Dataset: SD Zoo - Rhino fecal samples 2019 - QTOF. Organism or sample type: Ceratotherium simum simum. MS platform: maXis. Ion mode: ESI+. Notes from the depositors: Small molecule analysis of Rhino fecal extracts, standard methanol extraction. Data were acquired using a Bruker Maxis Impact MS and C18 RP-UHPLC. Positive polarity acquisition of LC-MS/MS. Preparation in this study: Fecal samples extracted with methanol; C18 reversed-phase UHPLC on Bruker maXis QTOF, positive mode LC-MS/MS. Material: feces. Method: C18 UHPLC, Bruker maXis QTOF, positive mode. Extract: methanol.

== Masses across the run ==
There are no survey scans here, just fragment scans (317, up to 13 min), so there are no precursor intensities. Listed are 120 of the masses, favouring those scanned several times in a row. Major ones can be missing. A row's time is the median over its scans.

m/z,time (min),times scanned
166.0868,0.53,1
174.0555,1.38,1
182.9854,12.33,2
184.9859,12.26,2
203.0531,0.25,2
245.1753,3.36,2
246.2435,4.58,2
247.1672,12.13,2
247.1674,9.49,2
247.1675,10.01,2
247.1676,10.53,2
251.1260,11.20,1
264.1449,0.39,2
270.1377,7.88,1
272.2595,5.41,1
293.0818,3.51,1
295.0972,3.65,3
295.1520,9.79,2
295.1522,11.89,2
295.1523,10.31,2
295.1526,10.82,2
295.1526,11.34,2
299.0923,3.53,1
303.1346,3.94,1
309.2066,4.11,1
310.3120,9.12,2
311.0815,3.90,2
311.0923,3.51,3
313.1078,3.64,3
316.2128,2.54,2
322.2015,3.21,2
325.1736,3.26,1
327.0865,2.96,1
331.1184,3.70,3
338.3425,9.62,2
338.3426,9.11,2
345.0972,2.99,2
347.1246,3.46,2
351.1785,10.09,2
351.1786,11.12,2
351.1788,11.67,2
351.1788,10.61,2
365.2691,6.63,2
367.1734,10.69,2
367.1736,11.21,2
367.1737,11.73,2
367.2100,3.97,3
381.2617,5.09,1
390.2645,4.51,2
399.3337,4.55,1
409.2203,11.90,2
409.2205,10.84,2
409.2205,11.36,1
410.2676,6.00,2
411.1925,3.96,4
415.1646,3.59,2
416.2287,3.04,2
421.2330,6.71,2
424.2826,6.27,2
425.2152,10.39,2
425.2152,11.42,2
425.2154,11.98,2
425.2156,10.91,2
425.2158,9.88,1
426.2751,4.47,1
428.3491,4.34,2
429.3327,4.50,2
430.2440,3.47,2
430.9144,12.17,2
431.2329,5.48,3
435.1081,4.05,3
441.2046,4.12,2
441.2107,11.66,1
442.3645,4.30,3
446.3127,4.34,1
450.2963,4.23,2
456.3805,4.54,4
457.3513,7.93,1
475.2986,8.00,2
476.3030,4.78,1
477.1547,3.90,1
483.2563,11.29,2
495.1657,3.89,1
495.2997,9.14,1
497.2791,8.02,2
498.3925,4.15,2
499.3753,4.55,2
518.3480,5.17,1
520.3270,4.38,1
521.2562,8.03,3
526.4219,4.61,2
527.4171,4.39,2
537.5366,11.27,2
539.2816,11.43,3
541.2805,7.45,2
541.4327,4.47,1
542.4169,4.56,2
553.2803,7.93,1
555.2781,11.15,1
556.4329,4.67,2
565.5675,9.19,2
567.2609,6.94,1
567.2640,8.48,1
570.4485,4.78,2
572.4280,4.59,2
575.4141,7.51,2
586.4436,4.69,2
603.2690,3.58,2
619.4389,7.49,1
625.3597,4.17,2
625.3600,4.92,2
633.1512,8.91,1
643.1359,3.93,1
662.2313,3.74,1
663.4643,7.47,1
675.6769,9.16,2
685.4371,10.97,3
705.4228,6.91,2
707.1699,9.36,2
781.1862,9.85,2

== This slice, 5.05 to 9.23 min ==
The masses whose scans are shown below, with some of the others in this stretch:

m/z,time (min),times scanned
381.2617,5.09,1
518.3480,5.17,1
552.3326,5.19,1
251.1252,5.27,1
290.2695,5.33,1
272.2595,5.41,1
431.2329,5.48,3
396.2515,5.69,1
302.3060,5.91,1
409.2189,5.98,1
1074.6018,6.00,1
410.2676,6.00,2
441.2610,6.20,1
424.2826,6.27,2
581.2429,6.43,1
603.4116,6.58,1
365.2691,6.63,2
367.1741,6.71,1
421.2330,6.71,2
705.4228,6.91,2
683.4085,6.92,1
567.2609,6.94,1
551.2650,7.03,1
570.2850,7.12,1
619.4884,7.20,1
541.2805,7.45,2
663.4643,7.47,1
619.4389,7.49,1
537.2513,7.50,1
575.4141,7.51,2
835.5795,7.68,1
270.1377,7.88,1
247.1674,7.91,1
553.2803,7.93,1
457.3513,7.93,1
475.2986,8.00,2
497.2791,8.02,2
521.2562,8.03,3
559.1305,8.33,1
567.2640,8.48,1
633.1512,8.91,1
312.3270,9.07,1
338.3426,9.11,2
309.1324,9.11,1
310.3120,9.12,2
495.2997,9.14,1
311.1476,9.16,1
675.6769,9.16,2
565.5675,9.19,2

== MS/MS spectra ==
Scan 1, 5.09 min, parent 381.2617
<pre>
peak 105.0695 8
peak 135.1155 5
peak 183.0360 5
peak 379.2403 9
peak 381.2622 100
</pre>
Ion formula probably C20H38NaO5+. This scan alone may not settle the call.

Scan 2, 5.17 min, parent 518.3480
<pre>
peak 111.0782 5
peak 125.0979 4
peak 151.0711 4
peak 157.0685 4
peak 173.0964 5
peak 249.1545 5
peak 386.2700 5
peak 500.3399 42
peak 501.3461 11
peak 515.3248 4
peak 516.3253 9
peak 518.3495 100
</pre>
Ion formula probably C30H48NO6+. This scan alone may not settle the call. (p = 0.76).
Annotated peaks:
- 518.3495 = C30H48NO6+ precursor
- 500.3399 = C30H46NO5+
- 386.2700 = C24H36NO3+
- 173.0964 = C12H13O+

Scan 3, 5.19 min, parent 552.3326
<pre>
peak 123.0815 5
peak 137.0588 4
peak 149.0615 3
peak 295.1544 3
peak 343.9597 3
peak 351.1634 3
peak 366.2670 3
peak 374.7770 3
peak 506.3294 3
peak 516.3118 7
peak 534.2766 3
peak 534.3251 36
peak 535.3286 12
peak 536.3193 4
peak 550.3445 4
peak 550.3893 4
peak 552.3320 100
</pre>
Ion formula probably C31H47NNaO6+. This scan alone may not settle the call. (p = 0.73).
Annotated peaks:
- 552.3320 = C31H47NNaO6+ precursor
- 534.3251 = C31H45NNaO5+
- 506.3294 = C30H45NNaO4+
- 366.2670 = C21H36NO4+
- 149.0615 = C9H9O2+
- 137.0588 = C6H10NaO2+
- 123.0815 = C8H11O+

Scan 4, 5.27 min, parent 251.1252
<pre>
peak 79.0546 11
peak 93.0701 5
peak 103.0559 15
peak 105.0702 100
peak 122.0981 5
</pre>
Low-mass fragments fit 79.0546 C6H7+. No confident formula. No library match.

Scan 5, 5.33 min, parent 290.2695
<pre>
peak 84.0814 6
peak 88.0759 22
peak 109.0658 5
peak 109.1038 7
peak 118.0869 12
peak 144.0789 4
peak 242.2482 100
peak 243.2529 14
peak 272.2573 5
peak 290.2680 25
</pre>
C16H36NO3+; most likely C16H35NO3 as [M+H]+. No structure assigned. (p = 0.80). Class: Organonitrogen compounds.
Annotated peaks:
- 290.2680 = C16H36NO3+ precursor
- 272.2573 = C16H34NO2+
- 242.2482 = C15H32NO+
- 118.0869 = C5H12NO2+
- 109.0658 = C7H9O+
- 88.0759 = C4H10NO+
- 84.0814 = C5H10N+
Structure candidates for C16H35NO3 [M+H]+, most likely first:
- 0.46 N,N-bis(2-hydroxyethyl)dodecan-1-amine oxide, CCCCCCCCCCCC[N+]([O-])(CCO)CCO
- 0.54 something else

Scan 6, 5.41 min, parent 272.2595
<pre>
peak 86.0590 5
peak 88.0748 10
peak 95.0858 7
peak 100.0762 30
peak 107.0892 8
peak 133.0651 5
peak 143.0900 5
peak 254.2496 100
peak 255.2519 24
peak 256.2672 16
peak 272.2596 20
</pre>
C16H34NO2+; most likely C16H33NO2 as [M+H]+. No structure assigned. (p = 0.79).
Annotated peaks:
- 272.2596 = C16H34NO2+ precursor
- 254.2496 = C16H32NO+
- 100.0762 = C5H10NO+
- 95.0858 = C7H11+
- 88.0748 = C4H10NO+
Structure candidates for C16H33NO2 [M+H]+, most likely first:
- 0.11 CCCCCCCCCCCCN1CCOC(O)C1 (in silico)
- 0.89 something else

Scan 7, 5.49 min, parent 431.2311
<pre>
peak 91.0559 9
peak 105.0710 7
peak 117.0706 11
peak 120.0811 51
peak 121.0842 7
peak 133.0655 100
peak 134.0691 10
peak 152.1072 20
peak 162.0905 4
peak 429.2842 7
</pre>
Ion formula probably C27H31N2O3+. (p = 0.61).
Annotated peaks:
- 152.1072 = C9H14NO+
- 133.0655 = C9H9O+
- 120.0811 = C8H10N+
- 117.0706 = C9H9+
- 105.0710 = C8H9+
Structure candidates for C27H30N2O3 [M+H]+, most likely first:
- 0.11 Cc1cc(C)cc(C(=O)NC(Cc2ccccc2)C(=O)NC(CO)Cc2ccccc2)c1 (in silico)
- 0.89 something else

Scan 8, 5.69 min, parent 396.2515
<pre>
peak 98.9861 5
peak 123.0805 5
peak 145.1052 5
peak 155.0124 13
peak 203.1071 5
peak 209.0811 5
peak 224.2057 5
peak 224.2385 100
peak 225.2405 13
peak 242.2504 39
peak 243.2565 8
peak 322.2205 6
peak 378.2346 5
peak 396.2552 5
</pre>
C18H39NO6P+; most likely C18H38NO6P as [M+H]+. No structure assigned. (p = 0.79).
Annotated peaks:
- 396.2552 = C18H39NO6P+ precursor
- 242.2504 = C15H32NO+
- 224.2385 = C15H30N+
- 203.1071 = C13H15O2+
- 123.0805 = C8H11O+

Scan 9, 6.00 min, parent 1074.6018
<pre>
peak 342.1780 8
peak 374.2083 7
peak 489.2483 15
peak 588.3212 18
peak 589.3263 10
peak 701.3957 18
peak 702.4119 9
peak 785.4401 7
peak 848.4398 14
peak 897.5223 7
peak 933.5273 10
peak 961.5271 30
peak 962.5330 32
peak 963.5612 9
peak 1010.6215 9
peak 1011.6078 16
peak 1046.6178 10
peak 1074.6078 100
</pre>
Tentatively CCC(C)C1N=C(O)C(CC(C)C)N=C(O)C(CC[S+](C)[O-])N=C(O)C(C(C)CC)N=C(O)C(C(C)C)N=C(O)C(Cc2ccccc2)N=C(O)C(Cc2ccccc2)N=C(O)C2CCCN2C(=O)C2CCCN2C1=O or a related isomer (C56H83N9O10S, [M+H]+). (p = 0.51). Class: Carboxylic acids and derivatives. This scan alone may not settle the call.
Annotated peaks:
- 1074.6078 = C56H84N9O10S+ precursor
- 1046.6178 = C55H84N9O9S+
Structure candidates for C56H83N9O10S [M+H]+, most likely first:
- 0.35 CCC(C)C1N=C(O)C(CC(C)C)N=C(O)C(CC[S+](C)[O-])N=C(O)C(C(C)CC)N=C(O)C(C(C)C)N=C(O)C(Cc2ccccc2)N=C(O)C(Cc2ccccc2)N=C(O)C2CCCN2C(=O)C2CCCN2C1=O
- 0.11 Cyclolinopeptide C, CCC(C)C1NC(=O)C(CC[S+](C)[O-])NC(=O)C(C(C)CC)NC(=O)C(C(C)C)NC(=O)C(Cc2ccccc2)NC(=O)C(Cc2ccccc2)NC(=O)C2CCCN2C(=O)C2CCCN2C(=O)C(C(C)CC)NC1=O
- 0.54 something else

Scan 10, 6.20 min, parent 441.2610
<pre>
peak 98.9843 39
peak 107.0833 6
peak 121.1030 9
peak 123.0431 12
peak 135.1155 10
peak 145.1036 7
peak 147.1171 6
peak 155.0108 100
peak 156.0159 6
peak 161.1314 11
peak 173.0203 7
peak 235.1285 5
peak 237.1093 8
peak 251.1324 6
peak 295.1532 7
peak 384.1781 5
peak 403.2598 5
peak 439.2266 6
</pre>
Tentatively the lipid LPG O-14:1 (C20H41O8P, [M+H]+). This scan alone may not settle the call. (p = 0.60).
Annotated peaks:
- 173.0203 = C3H10O6P+
- 155.0108 = C3H8O5P+
- 147.1171 = C11H15+
- 98.9843 = H4O4P+

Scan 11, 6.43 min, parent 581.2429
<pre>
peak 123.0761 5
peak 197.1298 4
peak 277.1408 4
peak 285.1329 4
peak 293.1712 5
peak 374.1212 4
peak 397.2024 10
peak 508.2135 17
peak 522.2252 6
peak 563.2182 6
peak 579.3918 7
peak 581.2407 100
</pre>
Ion formula probably C33H33N4O6+. This scan alone may not settle the call. (p = 0.82).
Annotated peaks:
- 581.2407 = C33H33N4O6+ precursor
- 508.2135 = C32H30NO5+
- 374.1212 = C26H16NO2+
- 277.1408 = C11H21N2O6+
- 197.1298 = C10H17N2O2+
- 123.0761 = C3H11N2O3+
Structure candidates for C33H32N4O6 [M+H]+, most likely first:
- 0.07 CCC1=C(C)c2cc3nc(cc4[nH]c(c5c6[nH]c(cc1n2)c(C)c6OC(=O)C5=O)C(CCC(=O)O)C4C)C(C)=C3C1CO1 (in silico)
- 0.04 CCC1=C(C)c2cc3nc(cc4[nH]c(c5c6[nH]c(cc1n2)c(C)c6C(=O)OC5=O)C(CCC(=O)O)C4C)C(C)=C3C(C)=O
- 0.03 C=CC1=C(C)c2nc1cc1nc(cc3[nH]c(cc4[nH]c(c(C)c4CCC(=O)O)c2C(=O)O)c(C(=O)O)c3C)C(CC)=C1C
- 0.86 something else

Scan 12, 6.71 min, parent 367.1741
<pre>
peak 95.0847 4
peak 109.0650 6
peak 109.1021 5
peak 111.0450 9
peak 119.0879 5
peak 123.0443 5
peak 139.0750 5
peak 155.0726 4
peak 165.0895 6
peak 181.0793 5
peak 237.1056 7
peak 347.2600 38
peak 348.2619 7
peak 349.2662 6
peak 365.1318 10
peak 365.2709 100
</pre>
Ion formula probably C17H28NaO7+. This spectrum alone may not be enough to confirm it. Some main peaks are unassigned, so the spectrum may be mixed.

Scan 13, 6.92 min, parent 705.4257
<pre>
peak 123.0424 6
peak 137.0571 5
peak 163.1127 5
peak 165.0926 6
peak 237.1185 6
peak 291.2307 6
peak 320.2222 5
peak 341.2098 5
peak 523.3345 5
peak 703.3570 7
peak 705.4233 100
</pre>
Ion formula probably C32H65O16+. This scan alone may not settle the call.

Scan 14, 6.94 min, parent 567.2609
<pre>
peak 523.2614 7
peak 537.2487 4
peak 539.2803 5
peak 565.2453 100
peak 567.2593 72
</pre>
Formula candidates: C33H35N4O5+ 0.18. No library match.

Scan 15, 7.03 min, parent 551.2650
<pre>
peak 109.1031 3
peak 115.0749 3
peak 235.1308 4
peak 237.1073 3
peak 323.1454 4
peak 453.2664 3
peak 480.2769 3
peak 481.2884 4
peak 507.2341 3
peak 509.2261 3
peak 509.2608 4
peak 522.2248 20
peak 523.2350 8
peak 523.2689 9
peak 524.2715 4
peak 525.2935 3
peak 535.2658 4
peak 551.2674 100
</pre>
C33H35N4O4+; most likely C33H34N4O4 as [M+H]+. No structure assigned. (p = 0.71). Class: Tetrapyrroles and derivatives. This scan alone may not settle the call.
Annotated peaks:
- 551.2674 = C33H35N4O4+ precursor
- 523.2689 = C32H35N4O3+
- 523.2350 = C31H31N4O4+
- 509.2608 = C31H33N4O3+
- 453.2664 = C29H33N4O+
- 323.1454 = C24H19O+
- 115.0749 = C6H11O2+
Structure candidates for C33H34N4O4 [M+H]+, most likely first:
- 0.12 CCCC1=C(C)c2cc3nc(cc4[nH]c(cc5[nH]c6c(c1n2)C(=O)OC(=O)c6c5C)C(CC)C4C)C(C(C)=O)=C3C
- 0.03 CCC1=C(C)C2=NC1=CC1=NC3=C(C(=O)OC(=O)C3=C1C)C1=NC(=CC3=NC(=C2)C(CC)=C3C)C(C)C1CCCO (in silico)
- 0.85 something else

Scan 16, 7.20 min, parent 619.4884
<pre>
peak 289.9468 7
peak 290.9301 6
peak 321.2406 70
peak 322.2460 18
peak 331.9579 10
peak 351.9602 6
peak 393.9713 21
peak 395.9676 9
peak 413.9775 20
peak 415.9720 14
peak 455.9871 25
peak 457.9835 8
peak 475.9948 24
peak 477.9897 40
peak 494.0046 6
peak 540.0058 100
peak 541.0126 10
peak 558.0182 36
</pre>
Ion formula C36H68NaO6+; adduct and structure open. This scan alone may not settle the call. Some main peaks are unassigned, so the spectrum may be mixed.

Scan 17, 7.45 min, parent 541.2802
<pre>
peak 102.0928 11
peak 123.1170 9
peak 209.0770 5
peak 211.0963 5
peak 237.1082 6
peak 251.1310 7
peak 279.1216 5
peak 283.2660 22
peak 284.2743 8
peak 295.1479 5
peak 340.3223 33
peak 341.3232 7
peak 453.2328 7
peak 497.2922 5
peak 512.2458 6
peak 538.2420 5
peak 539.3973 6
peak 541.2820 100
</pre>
Losses from the precursor: CO2 to 497.2922. Low-mass fragments fit 123.1170 C9H15+, 102.0928 C5H12NO+. No confident formula. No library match.

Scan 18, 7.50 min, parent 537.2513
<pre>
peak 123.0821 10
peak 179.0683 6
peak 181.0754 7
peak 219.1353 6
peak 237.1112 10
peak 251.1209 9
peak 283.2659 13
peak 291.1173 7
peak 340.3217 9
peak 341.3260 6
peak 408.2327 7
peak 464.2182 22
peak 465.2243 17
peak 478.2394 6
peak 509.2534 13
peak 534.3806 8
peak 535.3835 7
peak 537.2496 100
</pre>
Ion formula probably C32H33N4O4+. This scan alone may not settle the call.

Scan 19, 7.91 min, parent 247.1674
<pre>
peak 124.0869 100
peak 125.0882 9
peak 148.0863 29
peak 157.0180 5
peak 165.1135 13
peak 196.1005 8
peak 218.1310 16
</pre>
Ion formula probably C12H19N6+. (p = 0.74).
Annotated peaks:
- 165.1135 = C8H13N4+
- 148.0863 = C8H10N3+
- 124.0869 = C6H10N3+

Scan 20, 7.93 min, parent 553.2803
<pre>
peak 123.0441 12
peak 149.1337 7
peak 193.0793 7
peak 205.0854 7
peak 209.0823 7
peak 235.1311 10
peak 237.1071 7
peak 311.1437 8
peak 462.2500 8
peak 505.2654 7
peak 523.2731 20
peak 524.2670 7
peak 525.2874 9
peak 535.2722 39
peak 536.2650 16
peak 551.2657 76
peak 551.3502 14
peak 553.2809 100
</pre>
Level 4: C26H33FN10O3 | [M+H]+.
Annotated peaks:
- 553.2809 = C26H34FN10O3+ precursor
- 535.2722 = C26H32FN10O2+
- 525.2874 = C25H34FN10O2+
- 523.2731 = C25H32FN10O2+
- 505.2654 = C26H33N8O3+
- 237.1071 = C17H14F+
- 209.0823 = C12H9N4+
- 123.0441 = C7H7O2+

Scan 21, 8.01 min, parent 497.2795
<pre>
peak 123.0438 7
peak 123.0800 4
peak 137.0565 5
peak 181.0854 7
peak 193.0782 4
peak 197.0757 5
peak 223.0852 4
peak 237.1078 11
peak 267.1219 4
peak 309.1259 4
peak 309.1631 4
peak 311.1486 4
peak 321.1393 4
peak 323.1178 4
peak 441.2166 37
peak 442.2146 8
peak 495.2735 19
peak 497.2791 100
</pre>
Tentatively Cc1c(C)c(S(=O)(=O)NC(N)=NCCCC(N)C(=O)OC(C)(C)C)c(C)c2c1OC(C)(C)CC2 (C24H40N4O5S, [M+H]+). This scan alone may not settle the call. (p = 0.52).
Annotated peaks:
- 441.2166 = C20H33N4O5S+
- 323.1178 = C14H19N4O3S+
- 321.1393 = C15H21N4O2S+
- 309.1631 = C16H25N2O2S+
- 237.1078 = C12H17N2OS+
- 197.0757 = C9H13N2OS+
- 193.0782 = C13H9N2+
- 137.0565 = C3H9N2O4+
- 123.0800 = C8H11O+
- 123.0438 = C7H7O2+
Structure candidates for C24H40N4O5S [M+H]+, most likely first:
- 0.52 Cc1c(C)c(S(=O)(=O)NC(N)=NCCCC(N)C(=O)OC(C)(C)C)c(C)c2c1OC(C)(C)CC2
- 0.48 something else

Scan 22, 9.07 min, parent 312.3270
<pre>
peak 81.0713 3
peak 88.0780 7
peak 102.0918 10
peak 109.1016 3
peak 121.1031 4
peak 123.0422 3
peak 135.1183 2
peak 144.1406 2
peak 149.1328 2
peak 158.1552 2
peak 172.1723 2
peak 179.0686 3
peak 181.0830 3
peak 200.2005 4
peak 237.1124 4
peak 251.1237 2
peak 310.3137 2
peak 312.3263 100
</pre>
Ion formula probably C20H42NO+.

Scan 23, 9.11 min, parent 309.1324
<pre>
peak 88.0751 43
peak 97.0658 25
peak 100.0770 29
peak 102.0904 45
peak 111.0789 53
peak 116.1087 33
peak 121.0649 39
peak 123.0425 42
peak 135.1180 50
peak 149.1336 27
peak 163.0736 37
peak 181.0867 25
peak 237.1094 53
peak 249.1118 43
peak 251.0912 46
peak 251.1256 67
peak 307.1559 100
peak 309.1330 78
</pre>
Ion formula probably C14H22NaO6+. This scan alone may not settle the call. (p = 0.66).
Annotated peaks:
- 309.1330 = C14H22NaO6+ precursor
- 251.1256 = C12H20NaO4+
- 249.1118 = C12H18NaO4+
- 237.1094 = C11H18NaO4+
- 181.0867 = C10H13O3+
- 163.0736 = C8H12NaO2+
- 149.1336 = C11H17+
- 135.1180 = C10H15+
- 123.0425 = C5H8NaO2+
- 121.0649 = C8H9O+
- 111.0789 = C5H12NaO+
- 97.0658 = C6H9O+

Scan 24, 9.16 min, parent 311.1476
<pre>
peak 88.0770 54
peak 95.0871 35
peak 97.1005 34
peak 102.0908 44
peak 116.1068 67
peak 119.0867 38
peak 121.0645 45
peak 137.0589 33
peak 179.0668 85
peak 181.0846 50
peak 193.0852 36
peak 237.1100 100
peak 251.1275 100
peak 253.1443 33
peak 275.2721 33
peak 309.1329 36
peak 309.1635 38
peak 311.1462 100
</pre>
Ion formula probably C14H24NaO6+. This scan alone may not settle the call. (p = 0.72).
Annotated peaks:
- 311.1462 = C14H24NaO6+ precursor
- 253.1443 = C14H21O4+
- 251.1275 = C12H20NaO4+
- 237.1100 = C11H18NaO4+
- 181.0846 = C8H14NaO3+
- 137.0589 = C6H10NaO2+
- 121.0645 = C8H9O+
- 119.0867 = C9H11+
- 97.1005 = C7H13+
- 95.0871 = C7H11+

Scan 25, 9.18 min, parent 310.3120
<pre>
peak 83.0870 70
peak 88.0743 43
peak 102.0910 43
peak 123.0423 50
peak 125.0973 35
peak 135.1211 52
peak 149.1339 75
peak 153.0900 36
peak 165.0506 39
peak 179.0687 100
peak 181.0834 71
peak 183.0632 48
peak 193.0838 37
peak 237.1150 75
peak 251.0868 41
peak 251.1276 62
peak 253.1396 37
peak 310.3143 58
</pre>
Ion formula probably C20H40NO+. This scan alone may not settle the call. Some main peaks are unassigned, so the spectrum may be mixed.

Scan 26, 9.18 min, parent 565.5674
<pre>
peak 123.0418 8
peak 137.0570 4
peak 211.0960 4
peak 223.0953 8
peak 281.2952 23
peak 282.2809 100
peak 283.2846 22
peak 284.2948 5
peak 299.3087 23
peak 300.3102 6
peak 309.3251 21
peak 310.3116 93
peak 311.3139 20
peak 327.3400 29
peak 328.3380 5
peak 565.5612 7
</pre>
Likely N-[2-(hexadecanoylamino)ethyl]octadecanamide, CCCCCCCCCCCCCCCCCC(=O)NCCNC(=O)CCCCCCCCCCCCCCC or a close isomer (C36H72N2O2, [M+H]+). (p = 0.71).
Annotated peaks:
- 327.3400 = C20H43N2O+
- 310.3116 = C20H40NO+
- 309.3251 = C20H41N2+
- 299.3087 = C18H39N2O+
- 284.2948 = C18H38NO+
- 282.2809 = C18H36NO+
- 281.2952 = C18H37N2+

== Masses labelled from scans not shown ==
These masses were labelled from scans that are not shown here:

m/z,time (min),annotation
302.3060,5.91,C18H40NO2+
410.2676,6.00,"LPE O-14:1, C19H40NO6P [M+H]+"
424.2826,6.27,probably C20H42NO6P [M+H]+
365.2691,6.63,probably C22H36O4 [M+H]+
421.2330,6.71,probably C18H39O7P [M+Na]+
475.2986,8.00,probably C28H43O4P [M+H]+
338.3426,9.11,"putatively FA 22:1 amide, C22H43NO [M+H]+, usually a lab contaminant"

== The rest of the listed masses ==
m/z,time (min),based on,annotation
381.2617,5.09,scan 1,tentatively C20H38NaO5+
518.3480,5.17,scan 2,tentatively C30H48NO6+
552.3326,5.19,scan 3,tentatively C31H47NNaO6+
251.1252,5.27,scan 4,unknown
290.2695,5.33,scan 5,probably C16H35NO3 [M+H]+
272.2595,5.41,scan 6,probably C16H33NO2 [M+H]+
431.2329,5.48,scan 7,tentatively C27H31N2O3+
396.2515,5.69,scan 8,probably C18H38NO6P [M+H]+
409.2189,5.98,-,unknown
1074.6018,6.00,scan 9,"tentatively CCC(C)C1N=C(O)C(CC(C)C)N=C(O)C(CC[S+](C)[O-])N=C(O)C(C(C)CC)N=C(O)C(C(C)C)N=C(O)C(Cc2ccccc2)N=C(O)C(Cc2ccccc2)N=C(O)C2CCCN2C(=O)C2CCCN2C1=O or an isomer, C56H83N9O10S [M+H]+"
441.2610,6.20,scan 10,"tentatively LPG O-14:1, C20H41O8P [M+H]+"
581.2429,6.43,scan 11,tentatively C33H33N4O6+
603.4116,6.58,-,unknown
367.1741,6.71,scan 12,tentatively C17H28NaO7+ (the spectrum may be mixed)
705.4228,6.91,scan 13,tentatively C32H65O16+
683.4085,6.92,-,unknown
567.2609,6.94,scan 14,unknown
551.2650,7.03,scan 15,probably C33H34N4O4 [M+H]+
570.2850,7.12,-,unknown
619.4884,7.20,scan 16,probably C36H68NaO6+ (the spectrum may be mixed)
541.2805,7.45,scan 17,unknown
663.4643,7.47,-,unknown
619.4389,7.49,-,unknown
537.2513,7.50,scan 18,tentatively C32H33N4O4+
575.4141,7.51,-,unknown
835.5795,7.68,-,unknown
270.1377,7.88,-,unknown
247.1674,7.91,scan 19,tentatively C12H19N6+
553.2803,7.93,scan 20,probably C26H33FN10O3 [M+H]+
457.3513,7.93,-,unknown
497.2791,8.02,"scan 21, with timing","tentatively Cc1c(C)c(S(=O)(=O)NC(N)=NCCCC(N)C(=O)OC(C)(C)C)c(C)c2c1OC(C)(C)CC2, C24H40N4O5S [M+H]+, though it may just be [M+Na]+ of the molecule that gives 475.2986 (C28H43O4P)"
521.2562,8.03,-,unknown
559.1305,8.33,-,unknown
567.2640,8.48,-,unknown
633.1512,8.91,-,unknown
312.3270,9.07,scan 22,tentatively C20H42NO+
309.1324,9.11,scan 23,tentatively C14H22NaO6+
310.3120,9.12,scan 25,tentatively C20H40NO+ (the spectrum may be mixed)
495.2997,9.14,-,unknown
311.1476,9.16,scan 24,tentatively C14H24NaO6+
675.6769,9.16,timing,"probably [2M+H]+ of the molecule that gives 338.3426 (putatively FA 22:1 amide), usually a lab contaminant"
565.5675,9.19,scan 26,"likely N-[2-(hexadecanoylamino)ethyl]octadecanamide or an isomer, C36H72N2O2 [M+H]+, usually a lab contaminant"

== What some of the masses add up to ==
- At 9.11 min, 2 masses probably come from one molecule, putatively FA 22:1 amide (C22H43NO), usually a lab contaminant: 338.3426 [M+H]+ and 675.6769 [2M+H]+.